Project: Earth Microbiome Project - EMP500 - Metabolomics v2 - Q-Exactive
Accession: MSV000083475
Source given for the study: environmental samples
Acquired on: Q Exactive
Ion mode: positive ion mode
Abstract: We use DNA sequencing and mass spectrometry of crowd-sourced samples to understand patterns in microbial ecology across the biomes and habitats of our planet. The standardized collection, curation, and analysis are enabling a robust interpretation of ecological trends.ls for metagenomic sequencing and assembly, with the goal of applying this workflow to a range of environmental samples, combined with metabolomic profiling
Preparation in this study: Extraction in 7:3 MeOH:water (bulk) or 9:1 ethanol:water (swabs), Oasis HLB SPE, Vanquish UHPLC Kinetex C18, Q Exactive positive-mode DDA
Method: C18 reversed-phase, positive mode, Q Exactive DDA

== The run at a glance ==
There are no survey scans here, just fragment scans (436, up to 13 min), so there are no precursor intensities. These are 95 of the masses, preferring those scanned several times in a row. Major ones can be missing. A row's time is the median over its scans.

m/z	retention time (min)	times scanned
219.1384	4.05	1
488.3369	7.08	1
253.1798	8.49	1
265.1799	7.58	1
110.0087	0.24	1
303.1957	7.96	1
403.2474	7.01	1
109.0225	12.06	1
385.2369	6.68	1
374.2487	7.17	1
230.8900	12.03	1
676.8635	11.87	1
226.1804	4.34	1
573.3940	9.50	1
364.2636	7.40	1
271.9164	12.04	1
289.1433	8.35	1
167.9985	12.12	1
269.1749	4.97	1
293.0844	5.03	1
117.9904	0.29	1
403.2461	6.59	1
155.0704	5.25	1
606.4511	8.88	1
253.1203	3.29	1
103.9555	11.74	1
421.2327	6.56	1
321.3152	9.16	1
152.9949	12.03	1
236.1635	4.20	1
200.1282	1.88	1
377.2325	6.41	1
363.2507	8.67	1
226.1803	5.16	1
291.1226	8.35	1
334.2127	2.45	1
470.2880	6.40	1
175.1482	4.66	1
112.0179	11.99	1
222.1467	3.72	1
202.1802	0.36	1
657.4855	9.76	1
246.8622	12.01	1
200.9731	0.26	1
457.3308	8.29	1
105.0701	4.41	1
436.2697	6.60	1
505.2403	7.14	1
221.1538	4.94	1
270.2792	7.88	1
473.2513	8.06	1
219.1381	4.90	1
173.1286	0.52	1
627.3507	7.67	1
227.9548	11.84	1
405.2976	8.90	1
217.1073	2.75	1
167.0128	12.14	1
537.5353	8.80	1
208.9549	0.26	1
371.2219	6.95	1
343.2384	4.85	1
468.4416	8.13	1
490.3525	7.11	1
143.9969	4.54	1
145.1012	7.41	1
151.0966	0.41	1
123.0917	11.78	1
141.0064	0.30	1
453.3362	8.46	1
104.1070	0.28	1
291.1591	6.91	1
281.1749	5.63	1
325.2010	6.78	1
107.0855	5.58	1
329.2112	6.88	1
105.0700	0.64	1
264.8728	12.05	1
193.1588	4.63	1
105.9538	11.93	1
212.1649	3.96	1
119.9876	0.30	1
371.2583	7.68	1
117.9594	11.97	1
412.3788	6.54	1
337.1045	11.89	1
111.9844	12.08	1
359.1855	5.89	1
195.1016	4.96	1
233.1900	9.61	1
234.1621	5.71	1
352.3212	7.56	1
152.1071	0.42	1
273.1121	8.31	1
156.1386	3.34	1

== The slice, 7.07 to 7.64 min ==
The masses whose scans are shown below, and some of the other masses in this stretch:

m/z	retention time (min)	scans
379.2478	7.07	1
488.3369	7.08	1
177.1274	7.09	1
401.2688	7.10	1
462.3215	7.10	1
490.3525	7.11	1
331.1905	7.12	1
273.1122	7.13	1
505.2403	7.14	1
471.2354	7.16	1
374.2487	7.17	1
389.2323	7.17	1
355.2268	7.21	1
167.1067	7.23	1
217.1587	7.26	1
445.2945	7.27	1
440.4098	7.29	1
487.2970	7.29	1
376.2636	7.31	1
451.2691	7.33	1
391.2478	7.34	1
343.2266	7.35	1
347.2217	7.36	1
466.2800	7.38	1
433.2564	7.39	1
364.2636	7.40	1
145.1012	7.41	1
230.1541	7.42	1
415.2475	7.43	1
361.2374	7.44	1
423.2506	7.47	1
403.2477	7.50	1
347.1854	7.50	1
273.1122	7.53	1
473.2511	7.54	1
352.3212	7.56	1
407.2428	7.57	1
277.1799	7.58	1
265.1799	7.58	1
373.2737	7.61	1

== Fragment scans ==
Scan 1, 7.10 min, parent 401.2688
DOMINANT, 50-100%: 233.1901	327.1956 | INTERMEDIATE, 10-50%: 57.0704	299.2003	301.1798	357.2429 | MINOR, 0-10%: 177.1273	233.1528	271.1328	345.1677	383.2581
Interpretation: The ion is C25H37O4+. (p = 0.99).
Fragment ions: 383.2581 C25H35O3+ (loss of H2O) | 357.2429 C23H33O3+ (loss of C2H4O) | 327.1956 C21H27O3+ (loss of C4H10O) | 301.1798 C19H25O3+ (loss of C6H12O) | 299.2003 C20H27O2+ (loss of C5H10O2) | 271.1328 C17H19O3+ (loss of C8H18O) | 233.1901 C16H25O+ (loss of C9H12O3) | 57.0704 C4H9+

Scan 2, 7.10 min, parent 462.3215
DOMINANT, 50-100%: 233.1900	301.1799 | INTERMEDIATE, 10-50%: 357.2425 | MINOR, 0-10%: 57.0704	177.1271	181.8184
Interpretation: Tentative composition C27H44NO5+. (p = 0.61).
Fragment ions: 357.2425 C23H33O3+ (loss of C4H11NO2) | 301.1799 C19H25O3+ (loss of C8H19NO2) | 233.1900 C16H25O+ | 177.1271 C12H17O+

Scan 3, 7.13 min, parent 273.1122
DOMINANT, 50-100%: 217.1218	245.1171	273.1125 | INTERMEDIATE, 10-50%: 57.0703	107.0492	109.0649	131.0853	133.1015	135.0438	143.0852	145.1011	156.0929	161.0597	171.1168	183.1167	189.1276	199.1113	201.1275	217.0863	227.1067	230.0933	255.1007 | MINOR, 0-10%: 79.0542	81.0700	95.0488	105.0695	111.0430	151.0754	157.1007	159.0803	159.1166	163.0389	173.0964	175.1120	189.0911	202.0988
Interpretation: The ion is C16H17O4+. (p = 1.00).
Fragment ions: 273.1125 C16H17O4+ precursor | 255.1007 C16H15O3+ (loss of H2O) | 245.1171 C15H17O3+ (loss of CO) | 230.0933 C14H14O3+• | 227.1067 C15H15O2+ (loss of CH2O2) | 217.1218 C14H17O2+ (loss of C2O2) | 217.0863 C13H13O3+ (loss of C3H4O) | 201.1275 C14H17O+ (loss of C2O3) | 199.1113 C14H15O+ (loss of C2H2O3) | 189.1276 C13H17O+ (loss of C3O3) | 189.0911 C12H13O2+ (loss of C4H4O2) | 183.1167 C14H15+ (loss of C2H2O4) | 175.1120 C12H15O+ (loss of C4H2O3) | 173.0964 C12H13O+ (loss of C4H4O3) | 171.1168 C13H15+ (loss of C3H2O4) | 163.0389 C9H7O3+ (loss of C7H10O) | 161.0597 C10H9O2+ (loss of C6H8O2) | 159.1166 C12H15+ (loss of C4H2O4) | 159.0803 C11H11O+ (loss of C5H6O3) | 157.1007 C12H13+ (loss of C4H4O4) | 156.0929 C12H12+• | 151.0754 C9H11O2+ (loss of C7H6O2) | 145.1011 C11H13+ (loss of C5H4O4) | 143.0852 C11H11+ (loss of C5H6O4) | 135.0438 C8H7O2+ (loss of C8H10O2) | 133.1015 C10H13+ (loss of C6H4O4) | 131.0853 C10H11+ (loss of C6H6O4) | 109.0649 C7H9O+ (loss of C9H8O3) | 107.0492 C7H7O+ (loss of C9H10O3) | 105.0695 C8H9+ (loss of C8H8O4) | 95.0488 C6H7O+ (loss of C10H10O3) | 81.0700 C6H9+ (loss of C10H8O4) | 79.0542 C6H7+ (loss of C10H10O4) | 57.0703 C4H9+

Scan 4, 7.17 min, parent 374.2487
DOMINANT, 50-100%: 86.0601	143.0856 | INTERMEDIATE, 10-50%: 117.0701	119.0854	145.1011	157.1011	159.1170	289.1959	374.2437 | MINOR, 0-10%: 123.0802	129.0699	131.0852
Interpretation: The ion is C26H32NO+. (p = 0.96).
Fragment ions: 374.2437 C26H32NO+ precursor | 289.1959 C22H25+ (loss of C4H7NO) | 159.1170 C12H15+ | 157.1011 C12H13+ | 145.1011 C11H13+ | 143.0856 C11H11+ | 131.0852 C10H11+ | 129.0699 C10H9+ | 123.0802 C8H11O+ | 119.0854 C9H11+ | 117.0701 C9H9+ | 86.0601 C4H8NO+

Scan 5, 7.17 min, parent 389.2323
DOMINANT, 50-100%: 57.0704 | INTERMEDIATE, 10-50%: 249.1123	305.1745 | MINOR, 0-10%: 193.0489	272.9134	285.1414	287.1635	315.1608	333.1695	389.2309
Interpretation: Tentative composition C23H33O5+. (p = 0.80).
Fragment ions: 389.2309 C23H33O5+ precursor | 333.1695 C19H25O5+ (loss of C4H8) | 305.1745 C18H25O4+ (loss of C5H8O) | 287.1635 C18H23O3+ (loss of C5H10O2) | 249.1123 C14H17O4+ (loss of C9H16O) | 57.0704 C4H9+

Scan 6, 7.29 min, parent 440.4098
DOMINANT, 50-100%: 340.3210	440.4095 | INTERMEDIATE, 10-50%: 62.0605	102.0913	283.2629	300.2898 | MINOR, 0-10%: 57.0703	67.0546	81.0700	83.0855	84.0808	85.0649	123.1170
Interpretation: Likely formula C27H53NO3 ([M+H]+, ion C27H54NO3+). (p = 0.98). Likely class: Fatty Acyls.
Fragment ions: 440.4095 C27H54NO3+ precursor | 340.3210 C21H42NO2+ (loss of C6H12O) | 300.2898 C18H38NO2+ (loss of C9H16O) | 283.2629 C18H35O2+ (loss of C9H19NO) | 123.1170 C9H15+ | 102.0913 C5H12NO+ | 85.0649 C5H9O+ | 84.0808 C5H10N+ | 81.0700 C6H9+ | 62.0605 C2H8NO+ | 57.0703 C4H9+
Candidates for C27H53NO3 [M+H]+, with the chance of each: 0.20 CCCCCCCCCCCCCCCC(=O)OCCN1C(C)(C)CC(O)CC1(C)C (in silico) | 0.80 not listed

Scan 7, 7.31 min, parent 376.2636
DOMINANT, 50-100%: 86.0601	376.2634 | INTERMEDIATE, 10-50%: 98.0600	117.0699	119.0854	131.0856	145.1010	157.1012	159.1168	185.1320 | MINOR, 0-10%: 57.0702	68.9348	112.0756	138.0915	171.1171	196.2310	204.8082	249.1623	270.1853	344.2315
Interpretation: Tentative composition C26H34NO+. (p = 0.58).
Fragment ions: 376.2634 C26H34NO+ precursor | 270.1853 C18H24NO+ (loss of C8H10) | 185.1320 C14H17+ (loss of C12H17NO) | 171.1171 C13H15+ | 159.1168 C12H15+ | 157.1012 C12H13+ | 145.1010 C11H13+ | 138.0915 C8H12NO+ | 131.0856 C10H11+ | 119.0854 C9H11+ | 117.0699 C9H9+ | 112.0756 C6H10NO+ | 98.0600 C5H8NO+ | 86.0601 C4H8NO+ | 57.0702 C4H9+

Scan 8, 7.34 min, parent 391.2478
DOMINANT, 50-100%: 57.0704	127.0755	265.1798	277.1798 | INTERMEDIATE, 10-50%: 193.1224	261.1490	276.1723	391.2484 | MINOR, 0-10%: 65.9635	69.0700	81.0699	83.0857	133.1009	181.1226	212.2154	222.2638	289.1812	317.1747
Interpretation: The ion is C23H35O5+. (p = 0.94).
Fragment ions: 391.2484 C23H35O5+ precursor | 317.1747 C19H25O4+ (loss of C4H10O) | 277.1798 C17H25O3+ (loss of C6H10O2) | 276.1723 C17H24O3+• | 265.1798 C16H25O3+ (loss of C7H10O2) | 261.1490 C16H21O3+ (loss of C7H14O2) | 193.1224 C12H17O2+ (loss of C11H18O3) | 181.1226 C11H17O2+ | 127.0755 C7H11O2+ | 83.0857 C6H11+ | 81.0699 C6H9+ | 69.0700 C5H9+ | 57.0704 C4H9+

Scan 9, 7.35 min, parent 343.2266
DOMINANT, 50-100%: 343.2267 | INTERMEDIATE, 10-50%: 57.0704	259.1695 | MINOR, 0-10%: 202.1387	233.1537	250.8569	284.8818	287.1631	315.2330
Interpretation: The ion is C22H31O3+. (p = 0.99).
Fragment ions: 343.2267 C22H31O3+ precursor | 315.2330 C21H31O2+ (loss of CO) | 287.1631 C18H23O3+ (loss of C4H8) | 259.1695 C17H23O2+ (loss of C5H8O) | 233.1537 C15H21O2+ (loss of C7H10O) | 57.0704 C4H9+

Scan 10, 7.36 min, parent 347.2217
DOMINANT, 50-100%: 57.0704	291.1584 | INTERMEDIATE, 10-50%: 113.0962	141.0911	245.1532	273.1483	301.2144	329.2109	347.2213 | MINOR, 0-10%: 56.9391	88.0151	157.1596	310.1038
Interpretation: The ion is C21H31O4+. (p = 0.99).
Fragment ions: 347.2213 C21H31O4+ precursor | 329.2109 C21H29O3+ (loss of H2O) | 291.1584 C17H23O4+ (loss of C4H8) | 273.1483 C17H21O3+ (loss of C4H10O) | 245.1532 C16H21O2+ (loss of C5H10O2) | 157.1596 C10H21O+ (loss of C11H10O3) | 141.0911 C8H13O2+ | 113.0962 C7H13O+ | 57.0704 C4H9+

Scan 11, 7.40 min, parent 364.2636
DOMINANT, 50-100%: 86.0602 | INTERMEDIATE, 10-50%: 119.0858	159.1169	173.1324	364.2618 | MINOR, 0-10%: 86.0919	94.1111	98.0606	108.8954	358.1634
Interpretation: The ion is C25H34NO+. (p = 0.96).
Fragment ions: 364.2618 C25H34NO+ precursor | 173.1324 C13H17+ (loss of C12H17NO) | 159.1169 C12H15+ | 119.0858 C9H11+ | 98.0606 C5H8NO+ | 86.0602 C4H8NO+

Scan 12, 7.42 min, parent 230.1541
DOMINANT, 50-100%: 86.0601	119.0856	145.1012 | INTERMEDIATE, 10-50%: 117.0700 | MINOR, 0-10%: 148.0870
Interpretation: The ion is C15H20NO+. (p = 0.99).
Fragment ions: 145.1012 C11H13+ (loss of C4H7NO) | 119.0856 C9H11+ (loss of C6H9NO) | 117.0700 C9H9+ (loss of C6H11NO) | 86.0601 C4H8NO+ (loss of C11H12)

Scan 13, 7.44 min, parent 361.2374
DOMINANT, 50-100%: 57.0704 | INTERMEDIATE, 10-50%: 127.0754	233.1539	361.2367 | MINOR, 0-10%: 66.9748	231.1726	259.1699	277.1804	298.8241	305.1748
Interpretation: Likely formula C22H32O4 ([M+H]+, ion C22H33O4+). (p = 0.97).
Fragment ions: 361.2367 C22H33O4+ precursor | 305.1748 C18H25O4+ (loss of C4H8) | 277.1804 C17H25O3+ (loss of C5H8O) | 259.1699 C17H23O2+ (loss of C5H10O2) | 233.1539 C15H21O2+ (loss of C7H12O2) | 127.0754 C7H11O2+ | 57.0704 C4H9+

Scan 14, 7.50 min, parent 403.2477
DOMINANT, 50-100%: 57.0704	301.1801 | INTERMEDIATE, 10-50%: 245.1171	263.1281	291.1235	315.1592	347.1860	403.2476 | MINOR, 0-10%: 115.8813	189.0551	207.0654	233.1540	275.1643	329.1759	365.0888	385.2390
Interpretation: Likely formula C24H34O5 ([M+H]+, ion C24H35O5+). (p = 0.86). Likely class: Benzene and substituted derivatives.
Fragment ions: 403.2476 C24H35O5+ precursor | 347.1860 C20H27O5+ (loss of C4H8) | 329.1759 C20H25O4+ (loss of C4H10O) | 315.1592 C19H23O4+ (loss of C5H12O) | 301.1801 C19H25O3+ (loss of C5H10O2) | 291.1235 C16H19O5+ (loss of C8H16) | 275.1643 C17H23O3+ (loss of C7H12O2) | 263.1281 C15H19O4+ (loss of C9H16O) | 245.1171 C15H17O3+ (loss of C9H18O2) | 233.1540 C15H21O2+ (loss of C9H14O3) | 207.0654 C11H11O4+ (loss of C13H24O) | 189.0551 C11H9O3+ | 57.0704 C4H9+

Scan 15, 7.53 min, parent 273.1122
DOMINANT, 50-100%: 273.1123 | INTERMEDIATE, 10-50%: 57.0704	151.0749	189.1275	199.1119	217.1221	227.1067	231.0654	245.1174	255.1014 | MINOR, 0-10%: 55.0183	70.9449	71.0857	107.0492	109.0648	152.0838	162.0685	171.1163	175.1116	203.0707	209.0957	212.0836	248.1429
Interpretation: The ion is C16H17O4+. (p = 1.00).
Fragment ions: 273.1123 C16H17O4+ precursor | 255.1014 C16H15O3+ (loss of H2O) | 245.1174 C15H17O3+ (loss of CO) | 231.0654 C13H11O4+ (loss of C3H6) | 227.1067 C15H15O2+ (loss of CH2O2) | 217.1221 C14H17O2+ (loss of C2O2) | 212.0836 C14H12O2+• | 209.0957 C15H13O+ (loss of CH2O2 + H2O) | 203.0707 C12H11O3+ (loss of C4H6O) | 199.1119 C14H15O+ (loss of C2H2O3) | 189.1275 C13H17O+ (loss of C3O3) | 175.1116 C12H15O+ (loss of C4H2O3) | 171.1163 C13H15+ (loss of C3H2O4) | 162.0685 C10H10O2+• | 152.0838 C9H12O2+• | 151.0749 C9H11O2+ (loss of C7H6O2) | 109.0648 C7H9O+ (loss of C9H8O3) | 107.0492 C7H7O+ (loss of C9H10O3) | 71.0857 C5H11+ | 57.0704 C4H9+ | 55.0183 C3H3O+

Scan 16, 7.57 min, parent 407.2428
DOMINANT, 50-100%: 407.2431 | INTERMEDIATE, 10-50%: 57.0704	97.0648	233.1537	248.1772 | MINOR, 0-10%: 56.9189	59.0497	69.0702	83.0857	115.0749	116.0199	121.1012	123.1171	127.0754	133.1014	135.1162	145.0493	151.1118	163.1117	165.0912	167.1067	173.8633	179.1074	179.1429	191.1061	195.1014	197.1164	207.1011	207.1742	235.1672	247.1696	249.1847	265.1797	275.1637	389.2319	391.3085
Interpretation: The ion is C23H35O6+. (p = 0.99).
Fragment ions: 407.2431 C23H35O6+ precursor | 389.2319 C23H33O5+ (loss of H2O) | 275.1637 C17H23O3+ (loss of C6H12O3) | 265.1797 C16H25O3+ (loss of C7H10O3) | 249.1847 C16H25O2+ (loss of C7H10O4) | 248.1772 C16H24O2+• | 247.1696 C16H23O2+ (loss of C7H12O4) | 233.1537 C15H21O2+ (loss of C8H14O4) | 207.1742 C14H23O+ | 207.1011 C12H15O3+ | 197.1164 C11H17O3+ | 195.1014 C11H15O3+ | 191.1061 C12H15O2+ | 179.1429 C12H19O+ | 179.1074 C11H15O2+ | 167.1067 C10H15O2+ | 165.0912 C10H13O2+ | 163.1117 C11H15O+ | 151.1118 C10H15O+ | 145.0493 C6H9O4+ | 135.1162 C10H15+ | 133.1014 C10H13+ | 127.0754 C7H11O2+ | 123.1171 C9H15+ | 121.1012 C9H13+ | 115.0749 C6H11O2+ | 97.0648 C6H9O+ | 83.0857 C6H11+ | 69.0702 C5H9+ | 59.0497 C3H7O+ | 57.0704 C4H9+

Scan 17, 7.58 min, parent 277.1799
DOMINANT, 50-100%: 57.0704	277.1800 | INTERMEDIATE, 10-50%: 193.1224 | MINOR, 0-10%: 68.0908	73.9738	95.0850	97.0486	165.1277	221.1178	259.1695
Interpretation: The ion is C17H25O3+. (p = 1.00).
Fragment ions: 277.1800 C17H25O3+ precursor | 259.1695 C17H23O2+ (loss of H2O) | 221.1178 C13H17O3+ (loss of C4H8) | 193.1224 C12H17O2+ (loss of C5H8O) | 57.0704 C4H9+

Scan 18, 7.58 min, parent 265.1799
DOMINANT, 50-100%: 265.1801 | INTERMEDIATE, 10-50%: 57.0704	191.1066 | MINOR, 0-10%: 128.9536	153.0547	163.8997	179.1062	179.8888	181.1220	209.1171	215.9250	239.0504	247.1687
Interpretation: The ion is C16H25O3+. (p = 0.99).
Fragment ions: 265.1801 C16H25O3+ precursor | 247.1687 C16H23O2+ (loss of H2O) | 209.1171 C12H17O3+ (loss of C4H8) | 191.1066 C12H15O2+ (loss of C4H10O) | 181.1220 C11H17O2+ (loss of C5H8O) | 179.1062 C11H15O2+ (loss of C5H10O) | 153.0547 C8H9O3+ (loss of C8H16) | 57.0704 C4H9+

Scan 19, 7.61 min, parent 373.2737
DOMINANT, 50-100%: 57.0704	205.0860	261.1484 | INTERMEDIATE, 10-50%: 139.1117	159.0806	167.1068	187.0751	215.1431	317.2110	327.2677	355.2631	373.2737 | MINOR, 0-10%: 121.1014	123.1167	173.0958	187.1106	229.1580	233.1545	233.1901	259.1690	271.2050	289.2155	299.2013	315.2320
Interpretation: The ion is C24H37O3+. (p = 0.99). Likely class: Benzene and substituted derivatives.
Fragment ions: 373.2737 C24H37O3+ precursor | 355.2631 C24H35O2+ (loss of H2O) | 327.2677 C23H35O+ (loss of CH2O2) | 317.2110 C20H29O3+ (loss of C4H8) | 299.2013 C20H27O2+ (loss of C4H10O) | 271.2050 C19H27O+ (loss of C5H10O2) | 261.1484 C16H21O3+ (loss of C8H16) | 215.1431 C15H19O+ (loss of C9H18O2) | 205.0860 C12H13O3+ (loss of C12H24) | 187.0751 C12H11O2+ (loss of C12H26O) | 167.1068 C10H15O2+ | 159.0806 C11H11O+ | 139.1117 C9H15O+ | 121.1014 C9H13+ | 57.0704 C4H9+

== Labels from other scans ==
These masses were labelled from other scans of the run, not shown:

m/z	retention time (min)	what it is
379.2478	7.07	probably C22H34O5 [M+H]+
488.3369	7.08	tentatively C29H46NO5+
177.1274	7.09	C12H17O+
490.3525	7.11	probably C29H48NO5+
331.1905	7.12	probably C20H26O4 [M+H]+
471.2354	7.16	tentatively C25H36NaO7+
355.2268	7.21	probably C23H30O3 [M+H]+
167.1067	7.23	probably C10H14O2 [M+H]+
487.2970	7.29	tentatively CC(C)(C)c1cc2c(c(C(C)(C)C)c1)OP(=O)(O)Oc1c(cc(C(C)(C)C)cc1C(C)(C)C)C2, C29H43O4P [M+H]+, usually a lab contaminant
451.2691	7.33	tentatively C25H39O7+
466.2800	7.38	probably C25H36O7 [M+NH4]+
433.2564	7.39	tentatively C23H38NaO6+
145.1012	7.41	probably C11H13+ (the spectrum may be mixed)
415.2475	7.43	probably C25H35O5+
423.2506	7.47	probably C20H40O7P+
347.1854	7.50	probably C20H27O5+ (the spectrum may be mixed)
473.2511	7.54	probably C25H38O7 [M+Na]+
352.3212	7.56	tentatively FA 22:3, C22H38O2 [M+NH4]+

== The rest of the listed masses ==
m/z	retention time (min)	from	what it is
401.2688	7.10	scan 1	C25H37O4+
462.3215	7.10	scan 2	tentatively C27H44NO5+
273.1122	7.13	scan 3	C16H17O4+
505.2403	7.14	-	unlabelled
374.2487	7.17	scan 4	C26H32NO+
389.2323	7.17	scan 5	tentatively C23H33O5+
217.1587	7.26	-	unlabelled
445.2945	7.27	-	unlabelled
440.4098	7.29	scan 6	probably C27H53NO3 [M+H]+
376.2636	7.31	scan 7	tentatively C26H34NO+
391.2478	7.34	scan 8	C23H35O5+
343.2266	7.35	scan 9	C22H31O3+
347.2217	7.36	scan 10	C21H31O4+
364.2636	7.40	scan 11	C25H34NO+
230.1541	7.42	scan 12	C15H20NO+
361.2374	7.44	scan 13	probably C22H32O4 [M+H]+
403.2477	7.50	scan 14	probably C24H34O5 [M+H]+
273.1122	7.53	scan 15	C16H17O4+
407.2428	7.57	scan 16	C23H35O6+
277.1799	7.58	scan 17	C17H25O3+
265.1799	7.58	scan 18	C16H25O3+
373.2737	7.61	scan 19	C24H37O3+